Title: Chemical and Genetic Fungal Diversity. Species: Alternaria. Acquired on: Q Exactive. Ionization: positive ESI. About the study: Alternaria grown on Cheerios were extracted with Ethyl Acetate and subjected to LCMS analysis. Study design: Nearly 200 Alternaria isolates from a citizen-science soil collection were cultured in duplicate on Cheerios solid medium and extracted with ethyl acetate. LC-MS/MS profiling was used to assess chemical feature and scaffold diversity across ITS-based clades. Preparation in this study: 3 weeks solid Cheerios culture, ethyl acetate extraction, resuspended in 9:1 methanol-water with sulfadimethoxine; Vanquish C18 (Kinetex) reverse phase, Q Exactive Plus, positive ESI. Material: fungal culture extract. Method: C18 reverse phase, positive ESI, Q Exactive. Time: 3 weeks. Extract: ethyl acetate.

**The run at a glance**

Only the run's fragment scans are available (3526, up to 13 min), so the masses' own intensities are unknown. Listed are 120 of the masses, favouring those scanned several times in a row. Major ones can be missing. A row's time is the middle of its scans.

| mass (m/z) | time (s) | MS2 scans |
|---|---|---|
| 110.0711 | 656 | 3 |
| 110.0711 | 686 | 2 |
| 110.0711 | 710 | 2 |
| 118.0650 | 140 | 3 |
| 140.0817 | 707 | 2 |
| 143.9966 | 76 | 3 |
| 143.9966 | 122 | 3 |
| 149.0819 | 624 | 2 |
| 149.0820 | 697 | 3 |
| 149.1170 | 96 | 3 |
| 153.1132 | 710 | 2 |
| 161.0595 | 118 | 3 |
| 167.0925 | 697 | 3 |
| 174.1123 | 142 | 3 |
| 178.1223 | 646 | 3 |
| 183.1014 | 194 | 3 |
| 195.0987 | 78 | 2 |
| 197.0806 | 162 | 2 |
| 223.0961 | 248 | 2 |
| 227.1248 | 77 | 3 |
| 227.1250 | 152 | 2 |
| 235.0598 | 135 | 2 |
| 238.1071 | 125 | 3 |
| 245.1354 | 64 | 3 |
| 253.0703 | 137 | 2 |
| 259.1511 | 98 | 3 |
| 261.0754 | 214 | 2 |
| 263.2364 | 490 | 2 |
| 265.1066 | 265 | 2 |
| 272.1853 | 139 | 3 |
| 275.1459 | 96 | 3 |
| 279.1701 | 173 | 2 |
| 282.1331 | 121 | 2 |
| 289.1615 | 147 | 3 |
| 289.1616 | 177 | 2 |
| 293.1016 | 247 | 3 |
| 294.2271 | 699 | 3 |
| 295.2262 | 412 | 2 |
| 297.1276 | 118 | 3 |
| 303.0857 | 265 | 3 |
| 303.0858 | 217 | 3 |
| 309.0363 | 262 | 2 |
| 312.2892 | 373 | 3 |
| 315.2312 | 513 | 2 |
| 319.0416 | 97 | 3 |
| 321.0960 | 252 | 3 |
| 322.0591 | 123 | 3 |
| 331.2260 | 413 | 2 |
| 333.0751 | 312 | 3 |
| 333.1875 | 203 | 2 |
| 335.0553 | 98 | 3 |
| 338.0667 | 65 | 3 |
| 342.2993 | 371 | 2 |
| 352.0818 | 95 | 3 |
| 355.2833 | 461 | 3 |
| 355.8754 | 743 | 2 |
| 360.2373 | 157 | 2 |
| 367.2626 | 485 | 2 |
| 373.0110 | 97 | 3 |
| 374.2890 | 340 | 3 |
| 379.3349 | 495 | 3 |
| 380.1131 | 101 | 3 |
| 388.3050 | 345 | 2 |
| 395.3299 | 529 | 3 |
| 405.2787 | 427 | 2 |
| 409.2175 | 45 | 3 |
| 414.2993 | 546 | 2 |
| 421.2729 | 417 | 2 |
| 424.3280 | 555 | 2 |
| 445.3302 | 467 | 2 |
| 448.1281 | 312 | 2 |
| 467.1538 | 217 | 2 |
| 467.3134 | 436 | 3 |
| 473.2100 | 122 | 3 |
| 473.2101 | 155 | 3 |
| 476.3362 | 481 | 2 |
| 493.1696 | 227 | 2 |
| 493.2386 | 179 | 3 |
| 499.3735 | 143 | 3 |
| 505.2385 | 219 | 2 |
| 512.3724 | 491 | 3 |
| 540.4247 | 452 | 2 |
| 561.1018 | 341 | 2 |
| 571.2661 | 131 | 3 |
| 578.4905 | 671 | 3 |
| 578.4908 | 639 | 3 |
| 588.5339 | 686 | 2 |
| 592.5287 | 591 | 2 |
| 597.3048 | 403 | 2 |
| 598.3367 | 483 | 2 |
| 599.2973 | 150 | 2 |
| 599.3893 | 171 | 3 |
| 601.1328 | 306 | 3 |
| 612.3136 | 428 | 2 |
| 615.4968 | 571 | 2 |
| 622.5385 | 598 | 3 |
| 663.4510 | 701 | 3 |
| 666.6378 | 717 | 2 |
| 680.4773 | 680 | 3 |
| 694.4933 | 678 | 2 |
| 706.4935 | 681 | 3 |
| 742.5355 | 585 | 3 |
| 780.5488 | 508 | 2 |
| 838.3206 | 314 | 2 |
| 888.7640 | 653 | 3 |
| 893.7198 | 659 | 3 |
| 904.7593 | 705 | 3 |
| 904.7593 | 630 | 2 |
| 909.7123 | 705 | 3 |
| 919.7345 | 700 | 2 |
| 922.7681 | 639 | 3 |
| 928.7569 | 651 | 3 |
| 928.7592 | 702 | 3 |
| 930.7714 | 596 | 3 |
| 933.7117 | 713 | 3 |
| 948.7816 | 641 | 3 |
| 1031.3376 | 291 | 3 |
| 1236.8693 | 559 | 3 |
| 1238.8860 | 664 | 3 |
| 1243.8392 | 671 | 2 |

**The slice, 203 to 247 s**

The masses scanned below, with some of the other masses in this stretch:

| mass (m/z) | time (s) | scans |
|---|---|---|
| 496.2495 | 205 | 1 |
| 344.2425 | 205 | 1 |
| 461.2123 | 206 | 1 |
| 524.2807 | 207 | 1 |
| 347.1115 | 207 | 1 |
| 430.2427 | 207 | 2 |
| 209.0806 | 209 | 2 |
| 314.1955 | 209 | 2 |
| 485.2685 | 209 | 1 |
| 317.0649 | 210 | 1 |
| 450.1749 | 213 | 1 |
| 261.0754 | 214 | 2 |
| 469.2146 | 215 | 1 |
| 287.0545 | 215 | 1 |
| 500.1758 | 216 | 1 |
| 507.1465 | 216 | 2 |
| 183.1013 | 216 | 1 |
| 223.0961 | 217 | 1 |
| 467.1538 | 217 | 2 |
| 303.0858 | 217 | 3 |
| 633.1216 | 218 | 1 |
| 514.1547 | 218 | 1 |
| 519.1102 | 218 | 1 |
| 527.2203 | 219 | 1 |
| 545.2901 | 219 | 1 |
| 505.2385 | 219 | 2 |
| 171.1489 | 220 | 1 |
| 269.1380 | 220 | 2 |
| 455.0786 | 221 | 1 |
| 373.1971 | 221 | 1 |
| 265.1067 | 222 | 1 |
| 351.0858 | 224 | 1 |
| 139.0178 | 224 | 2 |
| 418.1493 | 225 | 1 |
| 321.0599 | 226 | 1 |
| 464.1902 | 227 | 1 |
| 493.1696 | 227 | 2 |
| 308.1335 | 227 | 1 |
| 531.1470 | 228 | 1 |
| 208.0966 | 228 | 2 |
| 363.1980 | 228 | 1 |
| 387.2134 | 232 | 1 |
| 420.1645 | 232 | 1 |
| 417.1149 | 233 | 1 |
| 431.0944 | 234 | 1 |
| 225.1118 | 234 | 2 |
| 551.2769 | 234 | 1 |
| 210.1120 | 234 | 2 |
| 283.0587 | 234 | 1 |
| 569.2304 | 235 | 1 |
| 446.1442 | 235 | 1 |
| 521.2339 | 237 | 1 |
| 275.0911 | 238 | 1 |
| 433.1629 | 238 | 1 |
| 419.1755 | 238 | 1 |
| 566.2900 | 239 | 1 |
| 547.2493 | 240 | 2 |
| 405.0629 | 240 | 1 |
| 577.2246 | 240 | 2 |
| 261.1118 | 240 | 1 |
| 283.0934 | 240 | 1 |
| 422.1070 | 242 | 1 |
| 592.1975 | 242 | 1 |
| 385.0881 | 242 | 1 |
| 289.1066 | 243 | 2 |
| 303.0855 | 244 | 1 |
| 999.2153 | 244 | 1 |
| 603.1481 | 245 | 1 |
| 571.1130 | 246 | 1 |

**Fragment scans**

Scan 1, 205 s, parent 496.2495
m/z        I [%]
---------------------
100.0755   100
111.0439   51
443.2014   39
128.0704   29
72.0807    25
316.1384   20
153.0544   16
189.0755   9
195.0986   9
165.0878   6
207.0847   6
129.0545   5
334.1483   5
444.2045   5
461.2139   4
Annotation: Small ions: 153.0544 C8H9O3+, 129.0545 C6H9O3+, 128.0704 C6H10NO2+, 111.0439 C6H7O2+, 100.0755 C5H10NO+, 72.0807 C4H10N+. Formula candidates: C20H38N3O11+, score 0.30. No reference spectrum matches.

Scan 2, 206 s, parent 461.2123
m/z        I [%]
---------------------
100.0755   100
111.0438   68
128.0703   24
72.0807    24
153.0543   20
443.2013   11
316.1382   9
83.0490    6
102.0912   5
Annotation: C20H33N2O10+; most likely C20H32N2O10 as [M+H]+. No structure assigned. Estimated probability 0.93. Class: Carboxylic acids and derivatives.
Assigned peaks:
m/z 443.2013 C20H31N2O9+ (loss of H2O)
m/z 316.1382 C14H22NO7+ (loss of C6H11NO3)
m/z 153.0543 C8H9O3+
m/z 128.0703 C6H10NO2+
m/z 111.0438 C6H7O2+
m/z 102.0912 C5H12NO+
m/z 100.0755 C5H10NO+
m/z 83.0490 C5H7O+
m/z 72.0807 C4H10N+

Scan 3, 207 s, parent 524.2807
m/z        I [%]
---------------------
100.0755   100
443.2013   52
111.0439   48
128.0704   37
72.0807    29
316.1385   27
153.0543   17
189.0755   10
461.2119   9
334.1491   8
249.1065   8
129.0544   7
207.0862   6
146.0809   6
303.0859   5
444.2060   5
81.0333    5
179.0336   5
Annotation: Small ions: 153.0543 C8H9O3+, 146.0809 C6H12NO3+, 129.0544 C6H9O3+, 128.0704 C6H10NO2+, 111.0439 C6H7O2+, 100.0755 C5H10NO+, 81.0333 C5H5O+, 72.0807 C4H10N+. Formula candidates: C22H42N3O11+, score 0.13. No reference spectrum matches.

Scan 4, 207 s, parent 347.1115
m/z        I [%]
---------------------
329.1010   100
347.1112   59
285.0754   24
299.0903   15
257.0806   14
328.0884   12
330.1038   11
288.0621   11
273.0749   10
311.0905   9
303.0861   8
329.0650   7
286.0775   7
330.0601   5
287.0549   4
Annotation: C18H19O7+; most likely C18H18O7 as [M+H]+. No structure assigned. Estimated probability 0.85.
Assigned peaks:
m/z 347.1112 C18H19O7+ precursor
m/z 329.1010 C18H17O6+ (loss of H2O)
m/z 311.0905 C18H15O5+ (loss of 2 H2O)
m/z 303.0861 C16H15O6+ (loss of C2H4O)
m/z 299.0903 C17H15O5+ (loss of CH4O2)
m/z 288.0621 C15H12O6+•
m/z 287.0549 C15H11O6+ (loss of C3H8O)
m/z 285.0754 C16H13O5+ (loss of C2H6O2)
m/z 273.0749 C15H13O5+ (loss of C3H6O2)
m/z 257.0806 C15H13O4+ (loss of C3H6O3)

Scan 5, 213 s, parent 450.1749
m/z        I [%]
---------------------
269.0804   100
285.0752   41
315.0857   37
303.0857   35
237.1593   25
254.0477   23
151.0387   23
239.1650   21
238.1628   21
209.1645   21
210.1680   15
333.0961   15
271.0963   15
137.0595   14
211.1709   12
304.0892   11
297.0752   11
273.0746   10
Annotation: Ion formula probably C22H28NO9+. Estimated probability 0.71.
Assigned peaks:
m/z 333.0961 C17H17O7+ (loss of C5H11NO2)
m/z 315.0857 C17H15O6+ (loss of C5H13NO3)
m/z 303.0857 C16H15O6+ (loss of C6H13NO3)
m/z 285.0752 C16H13O5+ (loss of C6H15NO4)
m/z 273.0746 C15H13O5+ (loss of C7H15NO4)
m/z 271.0963 C16H15O4+ (loss of C6H13NO5)
m/z 269.0804 C16H13O4+ (loss of C6H15NO5)
m/z 151.0387 C8H7O3+
m/z 137.0595 C8H9O2+

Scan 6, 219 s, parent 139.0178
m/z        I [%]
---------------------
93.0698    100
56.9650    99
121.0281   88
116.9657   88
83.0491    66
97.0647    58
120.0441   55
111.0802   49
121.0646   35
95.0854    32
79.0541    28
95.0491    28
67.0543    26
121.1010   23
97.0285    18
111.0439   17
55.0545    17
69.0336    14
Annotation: Small ions: 55.0545 C4H7+. No formula scored well. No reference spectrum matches.

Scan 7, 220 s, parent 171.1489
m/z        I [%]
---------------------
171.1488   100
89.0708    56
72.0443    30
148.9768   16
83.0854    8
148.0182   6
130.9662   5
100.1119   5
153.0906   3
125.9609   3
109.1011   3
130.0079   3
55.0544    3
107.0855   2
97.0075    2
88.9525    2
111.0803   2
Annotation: C9H19N2O+; most likely C9H18N2O as [M+H]+. No structure assigned. Estimated probability 0.86.
Ranked candidates for C9H18N2O [M+H]+:
3-Cyclohexyl-1,1-dimethylurea, CN(C)C(=O)NC1CCCCC1: 48%
other: 52%
Assigned peaks:
m/z 171.1488 C9H19N2O+ precursor
m/z 111.0803 C7H11O+ (loss of C2H8N2)
m/z 109.1011 C8H13+ (loss of CH6N2O)
m/z 107.0855 C8H11+
m/z 100.1119 C6H14N+ (loss of C3H5NO)
m/z 89.0708 C3H9N2O+ (loss of C6H10)
m/z 83.0854 C6H11+ (loss of C3H8N2O)
m/z 72.0443 C3H6NO+ (loss of C6H13N)
m/z 55.0544 C4H7+ (loss of C5H12N2O)

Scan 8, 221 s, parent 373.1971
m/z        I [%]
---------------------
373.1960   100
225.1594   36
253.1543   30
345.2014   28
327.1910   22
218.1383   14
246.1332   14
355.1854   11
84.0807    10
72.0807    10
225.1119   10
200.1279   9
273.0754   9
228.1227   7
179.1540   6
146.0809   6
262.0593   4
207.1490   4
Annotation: C17H29N2O7+; most likely C17H28N2O7 as [M+H]+. No structure assigned. Estimated probability 0.82.
Assigned peaks:
m/z 373.1960 C17H29N2O7+ precursor
m/z 355.1854 C17H27N2O6+ (loss of H2O)
m/z 345.2014 C16H29N2O6+ (loss of CO)
m/z 327.1910 C16H27N2O5+ (loss of CH2O2)
m/z 253.1543 C13H21N2O3+ (loss of C4H8O4)
m/z 246.1332 C11H20NO5+ (loss of C6H9NO2)
m/z 228.1227 C11H18NO4+ (loss of C6H11NO3)
m/z 225.1594 C12H21N2O2+ (loss of C5H8O5)
m/z 225.1119 C12H17O4+ (loss of C5H12N2O3)
m/z 218.1383 C10H20NO4+ (loss of C7H9NO3)
m/z 207.1490 C12H19N2O+ (loss of C5H10O6)
m/z 200.1279 C10H18NO3+ (loss of C7H11NO4)
m/z 179.1540 C11H19N2+ (loss of C6H10O7)
m/z 146.0809 C6H12NO3+
m/z 84.0807 C5H10N+
m/z 72.0807 C4H10N+

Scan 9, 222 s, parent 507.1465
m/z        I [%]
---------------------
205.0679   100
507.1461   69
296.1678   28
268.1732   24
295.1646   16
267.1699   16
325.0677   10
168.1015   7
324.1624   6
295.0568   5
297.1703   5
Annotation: C22H28NaO12+; most likely C22H28O12 as [M+Na]+. No structure assigned. Estimated probability 0.73.
Assigned peaks:
m/z 507.1461 C22H28NaO12+ precursor
m/z 325.0677 C16H14NaO6+ (loss of C6H14O6)
m/z 295.0568 C15H12NaO5+
m/z 205.0679 C6H14NaO6+

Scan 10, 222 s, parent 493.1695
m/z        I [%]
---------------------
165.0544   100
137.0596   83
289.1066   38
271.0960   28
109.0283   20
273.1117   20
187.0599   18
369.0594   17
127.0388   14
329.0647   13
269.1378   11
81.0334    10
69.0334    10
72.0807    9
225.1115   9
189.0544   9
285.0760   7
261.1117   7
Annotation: Ion formula C24H29O11+; adduct and structure open. Estimated probability 0.95.
Assigned peaks:
m/z 329.0647 C17H13O7+ (loss of C7H16O4)
m/z 289.1066 C16H17O5+
m/z 285.0760 C16H13O5+
m/z 273.1117 C16H17O4+
m/z 271.0960 C16H15O4+
m/z 269.1378 C14H21O5+
m/z 261.1117 C15H17O4+
m/z 225.1115 C12H17O4+
m/z 189.0544 C11H9O3+
m/z 187.0599 C8H11O5+
m/z 165.0544 C9H9O3+
m/z 137.0596 C8H9O2+
m/z 127.0388 C6H7O3+
m/z 109.0283 C6H5O2+
m/z 81.0334 C5H5O+
m/z 69.0334 C4H5O+

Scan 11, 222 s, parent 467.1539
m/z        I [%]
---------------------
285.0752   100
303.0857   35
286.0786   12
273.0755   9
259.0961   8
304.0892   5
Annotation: C22H27O11+; most likely C22H26O11 as [M+H]+. No structure assigned. Estimated probability 0.86. Class: Benzene and substituted derivatives.
Assigned peaks:
m/z 303.0857 C16H15O6+ (loss of C6H12O5)
m/z 285.0752 C16H13O5+ (loss of C6H14O6)
m/z 273.0755 C15H13O5+ (loss of C7H14O6)
m/z 259.0961 C15H15O4+

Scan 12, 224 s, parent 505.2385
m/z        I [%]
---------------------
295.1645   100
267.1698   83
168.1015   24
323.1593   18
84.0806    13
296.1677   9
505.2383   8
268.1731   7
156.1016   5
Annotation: Formula candidates: C23H41N2O6S2+, score 0.65. Top candidate: [M+H]+ of C23H40N2O6S2. If C23H41N2O6S2+: assigned ions: 295.1645 C15H23N2O4+, 267.1698 C14H23N2O3+, 168.1015 C9H14NO2+, 156.1016 C8H14NO2+, 84.0806 C5H10N+. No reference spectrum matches.

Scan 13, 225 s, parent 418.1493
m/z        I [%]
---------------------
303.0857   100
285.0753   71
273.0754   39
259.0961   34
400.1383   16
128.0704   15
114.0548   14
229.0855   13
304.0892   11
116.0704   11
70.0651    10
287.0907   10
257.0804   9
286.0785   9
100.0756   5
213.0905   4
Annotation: C21H24NO8+; most likely C21H23NO8 as [M+H]+. No structure assigned. Estimated probability 0.98.
Assigned peaks:
m/z 400.1383 C21H22NO7+ (loss of H2O)
m/z 303.0857 C16H15O6+ (loss of C5H9NO2)
m/z 287.0907 C16H15O5+ (loss of C5H9NO3)
m/z 285.0753 C16H13O5+ (loss of C5H11NO3)
m/z 273.0754 C15H13O5+ (loss of C6H11NO3)
m/z 259.0961 C15H15O4+ (loss of C6H9NO4)
m/z 257.0804 C15H13O4+ (loss of C6H11NO4)
m/z 229.0855 C14H13O3+ (loss of C7H11NO5)
m/z 213.0905 C14H13O2+
m/z 128.0704 C6H10NO2+
m/z 116.0704 C5H10NO2+
m/z 114.0548 C5H8NO2+
m/z 100.0756 C5H10NO+
m/z 70.0651 C4H8N+

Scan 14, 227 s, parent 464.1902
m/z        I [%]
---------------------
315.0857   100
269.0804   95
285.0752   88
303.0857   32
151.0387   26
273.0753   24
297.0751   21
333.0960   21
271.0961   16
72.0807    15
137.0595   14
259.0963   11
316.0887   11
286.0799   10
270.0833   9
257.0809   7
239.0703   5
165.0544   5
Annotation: C23H30NO9+; most likely C23H26O9 as [M+NH4]+. No structure assigned. Estimated probability 0.95.
Assigned peaks:
m/z 333.0960 C17H17O7+ (loss of C6H13NO2)
m/z 315.0857 C17H15O6+ (loss of C6H15NO3)
m/z 303.0857 C16H15O6+ (loss of C7H15NO3)
m/z 285.0752 C16H13O5+ (loss of C7H17NO4)
m/z 273.0753 C15H13O5+ (loss of C8H17NO4)
m/z 271.0961 C16H15O4+ (loss of C7H15NO5)
m/z 269.0804 C16H13O4+ (loss of C7H17NO5)
m/z 259.0963 C15H15O4+
m/z 257.0809 C15H13O4+
m/z 239.0703 C15H11O3+
m/z 165.0544 C9H9O3+
m/z 151.0387 C8H7O3+
m/z 137.0595 C8H9O2+

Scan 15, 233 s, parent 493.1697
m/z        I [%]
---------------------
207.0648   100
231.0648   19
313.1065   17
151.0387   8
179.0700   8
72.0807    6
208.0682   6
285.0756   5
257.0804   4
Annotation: C24H29O11+; most likely C24H28O11 as [M+H]+. No structure assigned. Estimated probability 0.83.
Assigned peaks:
m/z 313.1065 C18H17O5+ (loss of C6H12O6)
m/z 285.0756 C16H13O5+
m/z 257.0804 C15H13O4+
m/z 231.0648 C13H11O4+
m/z 207.0648 C11H11O4+
m/z 179.0700 C10H11O3+
m/z 151.0387 C8H7O3+

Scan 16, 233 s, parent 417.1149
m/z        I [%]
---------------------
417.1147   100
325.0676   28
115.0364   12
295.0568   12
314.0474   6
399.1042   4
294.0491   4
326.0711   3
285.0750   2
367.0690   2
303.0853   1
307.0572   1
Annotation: C19H22NaO9+; most likely C19H22O9 as [M+Na]+. No structure assigned. Estimated probability 1.00. Class: Benzene and substituted derivatives.
Ranked candidates for C19H22O9 [M+Na]+:
COc1cc(O)c(Oc2cc(C)cc(O)c2C(=O)OCC(O)CO)c(CO)c1 (in silico): 10%
other: 90%
Assigned peaks:
m/z 417.1147 C19H22NaO9+ precursor
m/z 399.1042 C19H20NaO8+ (loss of H2O)
m/z 325.0676 C16H14NaO6+ (loss of C3H8O3)
m/z 303.0853 C16H15O6+ (loss of C3H7NaO3)
m/z 295.0568 C15H12NaO5+ (loss of C4H10O4)
m/z 285.0750 C16H13O5+
m/z 115.0364 C3H8NaO3+

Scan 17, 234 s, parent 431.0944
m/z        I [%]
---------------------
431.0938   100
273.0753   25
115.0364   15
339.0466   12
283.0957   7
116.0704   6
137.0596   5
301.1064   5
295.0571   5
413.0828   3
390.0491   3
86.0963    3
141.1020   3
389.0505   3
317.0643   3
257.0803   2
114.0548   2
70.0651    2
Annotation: Small ions: 141.1020 C7H13N2O+, 116.0704 C5H10NO2+, 114.0548 C5H8NO2+, 86.0963 C5H12N+, 70.0651 C4H8N+. No formula scored well. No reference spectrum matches.

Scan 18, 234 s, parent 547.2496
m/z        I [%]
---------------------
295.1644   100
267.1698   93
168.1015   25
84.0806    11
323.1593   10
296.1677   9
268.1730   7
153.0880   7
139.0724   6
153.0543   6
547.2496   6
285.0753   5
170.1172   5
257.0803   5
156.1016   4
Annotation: Small ions: 153.0543 C8H9O3+, 84.0806 C5H10N+. No formula scored well. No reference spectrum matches.

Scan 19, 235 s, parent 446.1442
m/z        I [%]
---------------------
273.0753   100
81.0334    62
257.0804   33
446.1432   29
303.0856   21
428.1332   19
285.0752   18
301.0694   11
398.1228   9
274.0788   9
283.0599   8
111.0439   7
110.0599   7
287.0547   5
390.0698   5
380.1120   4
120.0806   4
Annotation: Ion formula probably C22H24NO9+. Estimated probability 0.78.
Assigned peaks:
m/z 446.1432 C22H24NO9+ precursor
m/z 428.1332 C22H22NO8+ (loss of H2O)
m/z 398.1228 C21H20NO7+ (loss of CH4O2)
m/z 380.1120 C21H18NO6+
m/z 303.0856 C16H15O6+ (loss of C6H9NO3)
m/z 301.0694 C16H13O6+ (loss of C6H11NO3)
m/z 287.0547 C15H11O6+ (loss of C7H13NO3)
m/z 285.0752 C16H13O5+ (loss of C6H11NO4)
m/z 283.0599 C16H11O5+ (loss of C6H13NO4)
m/z 273.0753 C15H13O5+ (loss of C7H11NO4)
m/z 257.0804 C15H13O4+ (loss of C7H11NO5)
m/z 120.0806 C8H10N+
m/z 111.0439 C6H7O2+
m/z 110.0599 C6H8NO+
m/z 81.0334 C5H5O+

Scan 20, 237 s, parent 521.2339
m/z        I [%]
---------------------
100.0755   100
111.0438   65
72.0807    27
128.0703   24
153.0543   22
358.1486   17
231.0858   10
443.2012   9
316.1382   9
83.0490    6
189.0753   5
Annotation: C22H37N2O12+; most likely C22H36N2O12 as [M+H]+. No structure assigned. Estimated probability 0.81. Class: Carboxylic acids and derivatives.
Assigned peaks:
m/z 443.2012 C20H31N2O9+ (loss of C2H6O3)
m/z 358.1486 C16H24NO8+ (loss of C6H13NO4)
m/z 316.1382 C14H22NO7+
m/z 231.0858 C10H15O6+
m/z 189.0753 C8H13O5+
m/z 153.0543 C8H9O3+
m/z 128.0703 C6H10NO2+
m/z 111.0438 C6H7O2+
m/z 100.0755 C5H10NO+
m/z 83.0490 C5H7O+
m/z 72.0807 C4H10N+

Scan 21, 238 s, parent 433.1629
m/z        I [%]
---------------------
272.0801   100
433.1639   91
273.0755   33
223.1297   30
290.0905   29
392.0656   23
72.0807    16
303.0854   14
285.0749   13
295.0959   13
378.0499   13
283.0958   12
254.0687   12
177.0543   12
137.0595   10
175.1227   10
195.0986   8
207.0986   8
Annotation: Small ions: 72.0807 C4H10N+. No formula scored well. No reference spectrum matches.

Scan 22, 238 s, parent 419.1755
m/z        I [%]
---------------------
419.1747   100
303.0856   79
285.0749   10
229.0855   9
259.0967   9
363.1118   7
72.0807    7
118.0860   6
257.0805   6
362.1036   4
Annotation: Small ions: 118.0860 C5H12NO2+, 72.0807 C4H10N+. No formula scored well. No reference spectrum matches.

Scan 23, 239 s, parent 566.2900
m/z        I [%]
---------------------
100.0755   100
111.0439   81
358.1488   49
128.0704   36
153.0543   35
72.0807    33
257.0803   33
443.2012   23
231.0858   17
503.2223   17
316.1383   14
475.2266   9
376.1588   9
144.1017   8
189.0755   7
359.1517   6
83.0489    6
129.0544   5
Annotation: Small ions: 153.0543 C8H9O3+, 144.1017 C7H14NO2+, 129.0544 C6H9O3+, 128.0704 C6H10NO2+, 111.0439 C6H7O2+, 100.0755 C5H10NO+, 83.0489 C5H7O+, 72.0807 C4H10N+. Formula candidates: C24H44N3O12+, score 0.22. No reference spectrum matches.

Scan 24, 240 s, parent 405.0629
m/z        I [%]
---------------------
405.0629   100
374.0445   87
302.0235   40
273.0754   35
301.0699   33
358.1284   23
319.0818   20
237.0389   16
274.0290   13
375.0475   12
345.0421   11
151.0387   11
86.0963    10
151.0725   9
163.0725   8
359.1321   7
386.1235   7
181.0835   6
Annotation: Losses from the precursor: C2H4O2 to 345.0421. Small ions: 86.0963 C5H12N+. No formula scored well. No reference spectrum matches.

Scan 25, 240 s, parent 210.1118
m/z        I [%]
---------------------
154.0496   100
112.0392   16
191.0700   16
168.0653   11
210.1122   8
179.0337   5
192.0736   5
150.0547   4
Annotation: C11H16NO3+; most likely C11H15NO3 as [M+H]+. No structure assigned. Estimated probability 0.88.
Assigned peaks:
m/z 210.1122 C11H16NO3+ precursor
m/z 168.0653 C8H10NO3+ (loss of C3H6)
m/z 154.0496 C7H8NO3+ (loss of C4H8)
m/z 150.0547 C8H8NO2+ (loss of C3H8O)
m/z 112.0392 C5H6NO2+ (loss of C6H10O)

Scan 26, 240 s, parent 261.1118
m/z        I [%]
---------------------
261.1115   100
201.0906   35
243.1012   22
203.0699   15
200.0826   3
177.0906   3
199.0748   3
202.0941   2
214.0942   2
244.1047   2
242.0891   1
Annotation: Ion formula C15H17O4+; adduct and structure open. Estimated probability 1.00.
Assigned peaks:
m/z 261.1115 C15H17O4+ precursor
m/z 243.1012 C15H15O3+ (loss of H2O)
m/z 203.0699 C12H11O3+ (loss of C3H6O)
m/z 201.0906 C13H13O2+ (loss of C2H4O2)
m/z 199.0748 C13H11O2+ (loss of C2H6O2)
m/z 177.0906 C11H13O2+ (loss of C4H4O2)

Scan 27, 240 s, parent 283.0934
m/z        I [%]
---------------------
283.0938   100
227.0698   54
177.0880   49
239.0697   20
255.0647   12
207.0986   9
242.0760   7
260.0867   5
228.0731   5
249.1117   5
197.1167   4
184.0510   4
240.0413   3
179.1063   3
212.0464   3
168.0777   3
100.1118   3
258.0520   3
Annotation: Ion formula probably C15H16NaO4+. A better scan would help confirm this.

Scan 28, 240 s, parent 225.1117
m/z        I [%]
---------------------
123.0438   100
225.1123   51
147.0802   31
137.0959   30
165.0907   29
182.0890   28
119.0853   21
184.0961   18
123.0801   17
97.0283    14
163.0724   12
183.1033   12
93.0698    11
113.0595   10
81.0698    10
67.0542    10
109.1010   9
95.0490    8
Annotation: C12H17O4+; most likely C12H16O4 as [M+H]+. No structure assigned. Estimated probability 0.95.
Assigned peaks:
m/z 225.1123 C12H17O4+ precursor
m/z 165.0907 C10H13O2+ (loss of C2H4O2)
m/z 147.0802 C10H11O+ (loss of C2H6O3)
m/z 137.0959 C9H13O+ (loss of C3H4O3)
m/z 123.0801 C8H11O+ (loss of C4H6O3)
m/z 123.0438 C7H7O2+ (loss of C5H10O2)
m/z 119.0853 C9H11+ (loss of C3H6O4)
m/z 113.0595 C6H9O2+ (loss of C6H8O2)
m/z 109.1010 C8H13+ (loss of C4H4O4)
m/z 97.0283 C5H5O2+ (loss of C7H12O2)
m/z 95.0490 C6H7O+ (loss of C6H10O3)
m/z 93.0698 C7H9+ (loss of C5H8O4)
m/z 81.0698 C6H9+ (loss of C6H8O4)
m/z 67.0542 C5H7+ (loss of C7H10O4)

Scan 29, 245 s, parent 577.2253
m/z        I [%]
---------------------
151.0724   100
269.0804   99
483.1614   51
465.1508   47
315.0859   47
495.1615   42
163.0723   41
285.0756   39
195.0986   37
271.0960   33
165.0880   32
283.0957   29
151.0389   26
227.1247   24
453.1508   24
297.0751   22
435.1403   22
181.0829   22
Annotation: Formula candidates: C27H38NaO12+, score 0.09. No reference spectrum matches.

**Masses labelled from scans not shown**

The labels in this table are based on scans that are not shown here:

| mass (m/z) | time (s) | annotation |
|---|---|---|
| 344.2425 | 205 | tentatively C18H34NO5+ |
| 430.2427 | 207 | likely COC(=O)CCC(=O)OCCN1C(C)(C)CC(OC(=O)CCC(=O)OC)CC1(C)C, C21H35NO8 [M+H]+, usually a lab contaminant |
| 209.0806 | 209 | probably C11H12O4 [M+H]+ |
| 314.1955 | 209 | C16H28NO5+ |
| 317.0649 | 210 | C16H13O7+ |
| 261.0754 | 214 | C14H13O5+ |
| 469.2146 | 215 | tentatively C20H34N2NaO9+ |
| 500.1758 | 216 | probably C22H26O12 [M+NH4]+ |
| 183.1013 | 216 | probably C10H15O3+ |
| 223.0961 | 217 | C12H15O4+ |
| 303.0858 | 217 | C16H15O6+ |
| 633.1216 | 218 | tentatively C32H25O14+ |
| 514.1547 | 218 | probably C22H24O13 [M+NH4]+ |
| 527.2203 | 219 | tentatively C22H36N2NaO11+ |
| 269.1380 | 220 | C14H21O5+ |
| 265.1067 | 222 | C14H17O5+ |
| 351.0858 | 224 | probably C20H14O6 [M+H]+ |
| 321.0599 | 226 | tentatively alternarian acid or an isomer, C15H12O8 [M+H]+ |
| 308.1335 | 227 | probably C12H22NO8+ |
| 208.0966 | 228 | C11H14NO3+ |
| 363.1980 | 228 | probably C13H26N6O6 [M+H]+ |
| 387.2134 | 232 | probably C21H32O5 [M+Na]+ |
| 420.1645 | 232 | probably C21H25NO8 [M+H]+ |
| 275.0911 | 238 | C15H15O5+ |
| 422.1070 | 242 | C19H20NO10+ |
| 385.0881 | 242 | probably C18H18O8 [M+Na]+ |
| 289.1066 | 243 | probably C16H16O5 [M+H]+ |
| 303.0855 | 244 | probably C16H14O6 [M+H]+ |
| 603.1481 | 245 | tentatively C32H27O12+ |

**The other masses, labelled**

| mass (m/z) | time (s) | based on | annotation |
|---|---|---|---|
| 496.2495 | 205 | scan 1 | unlabelled |
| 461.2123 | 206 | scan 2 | probably C20H32N2O10 [M+H]+ |
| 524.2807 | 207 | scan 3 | unlabelled |
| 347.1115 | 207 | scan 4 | probably C18H18O7 [M+H]+ |
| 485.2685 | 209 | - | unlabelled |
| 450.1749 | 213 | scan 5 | tentatively C22H28NO9+ |
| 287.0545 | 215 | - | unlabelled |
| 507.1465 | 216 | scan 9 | probably C22H28O12 [M+Na]+ |
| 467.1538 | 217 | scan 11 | probably C22H26O11 [M+H]+ |
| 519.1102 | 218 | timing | probably [M+Na]+ of the molecule that gives 514.1547 (C22H24O13) |
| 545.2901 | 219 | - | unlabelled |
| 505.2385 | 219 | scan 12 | unlabelled |
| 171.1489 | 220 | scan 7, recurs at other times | probably C9H18N2O [M+H]+ (perhaps background, or a peak's tail) |
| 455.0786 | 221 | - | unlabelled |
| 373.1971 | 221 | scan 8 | probably C17H28N2O7 [M+H]+ |
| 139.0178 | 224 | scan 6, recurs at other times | unlabelled (perhaps background, or a peak's tail) |
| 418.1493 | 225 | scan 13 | probably C21H23NO8 [M+H]+ |
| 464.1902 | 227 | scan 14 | probably C23H26O9 [M+NH4]+ |
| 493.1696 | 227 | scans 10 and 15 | probably C24H28O11 [M+H]+ |
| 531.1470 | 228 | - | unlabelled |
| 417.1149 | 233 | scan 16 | probably C19H22O9 [M+Na]+ |
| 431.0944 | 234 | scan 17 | unlabelled |
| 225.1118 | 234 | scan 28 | probably C12H16O4 [M+H]+ |
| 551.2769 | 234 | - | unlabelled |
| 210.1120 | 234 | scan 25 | probably C11H15NO3 [M+H]+ |
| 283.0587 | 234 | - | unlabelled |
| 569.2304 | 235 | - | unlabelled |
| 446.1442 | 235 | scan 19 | tentatively C22H24NO9+ |
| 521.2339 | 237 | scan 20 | probably C22H36N2O12 [M+H]+ |
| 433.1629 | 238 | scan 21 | unlabelled |
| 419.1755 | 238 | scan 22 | unlabelled |
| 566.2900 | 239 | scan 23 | unlabelled |
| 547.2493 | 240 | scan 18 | unlabelled |
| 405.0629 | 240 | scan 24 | unlabelled |
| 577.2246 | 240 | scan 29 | unlabelled |
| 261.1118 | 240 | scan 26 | C15H17O4+ |
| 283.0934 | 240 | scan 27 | tentatively C15H16NaO4+ |
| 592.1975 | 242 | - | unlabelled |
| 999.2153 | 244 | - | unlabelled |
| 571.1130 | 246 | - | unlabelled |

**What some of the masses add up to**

- At 218 s, 2 masses probably come from one molecule, C22H24O13: 514.1547 [M+NH4]+ and 519.1102 [M+Na]+.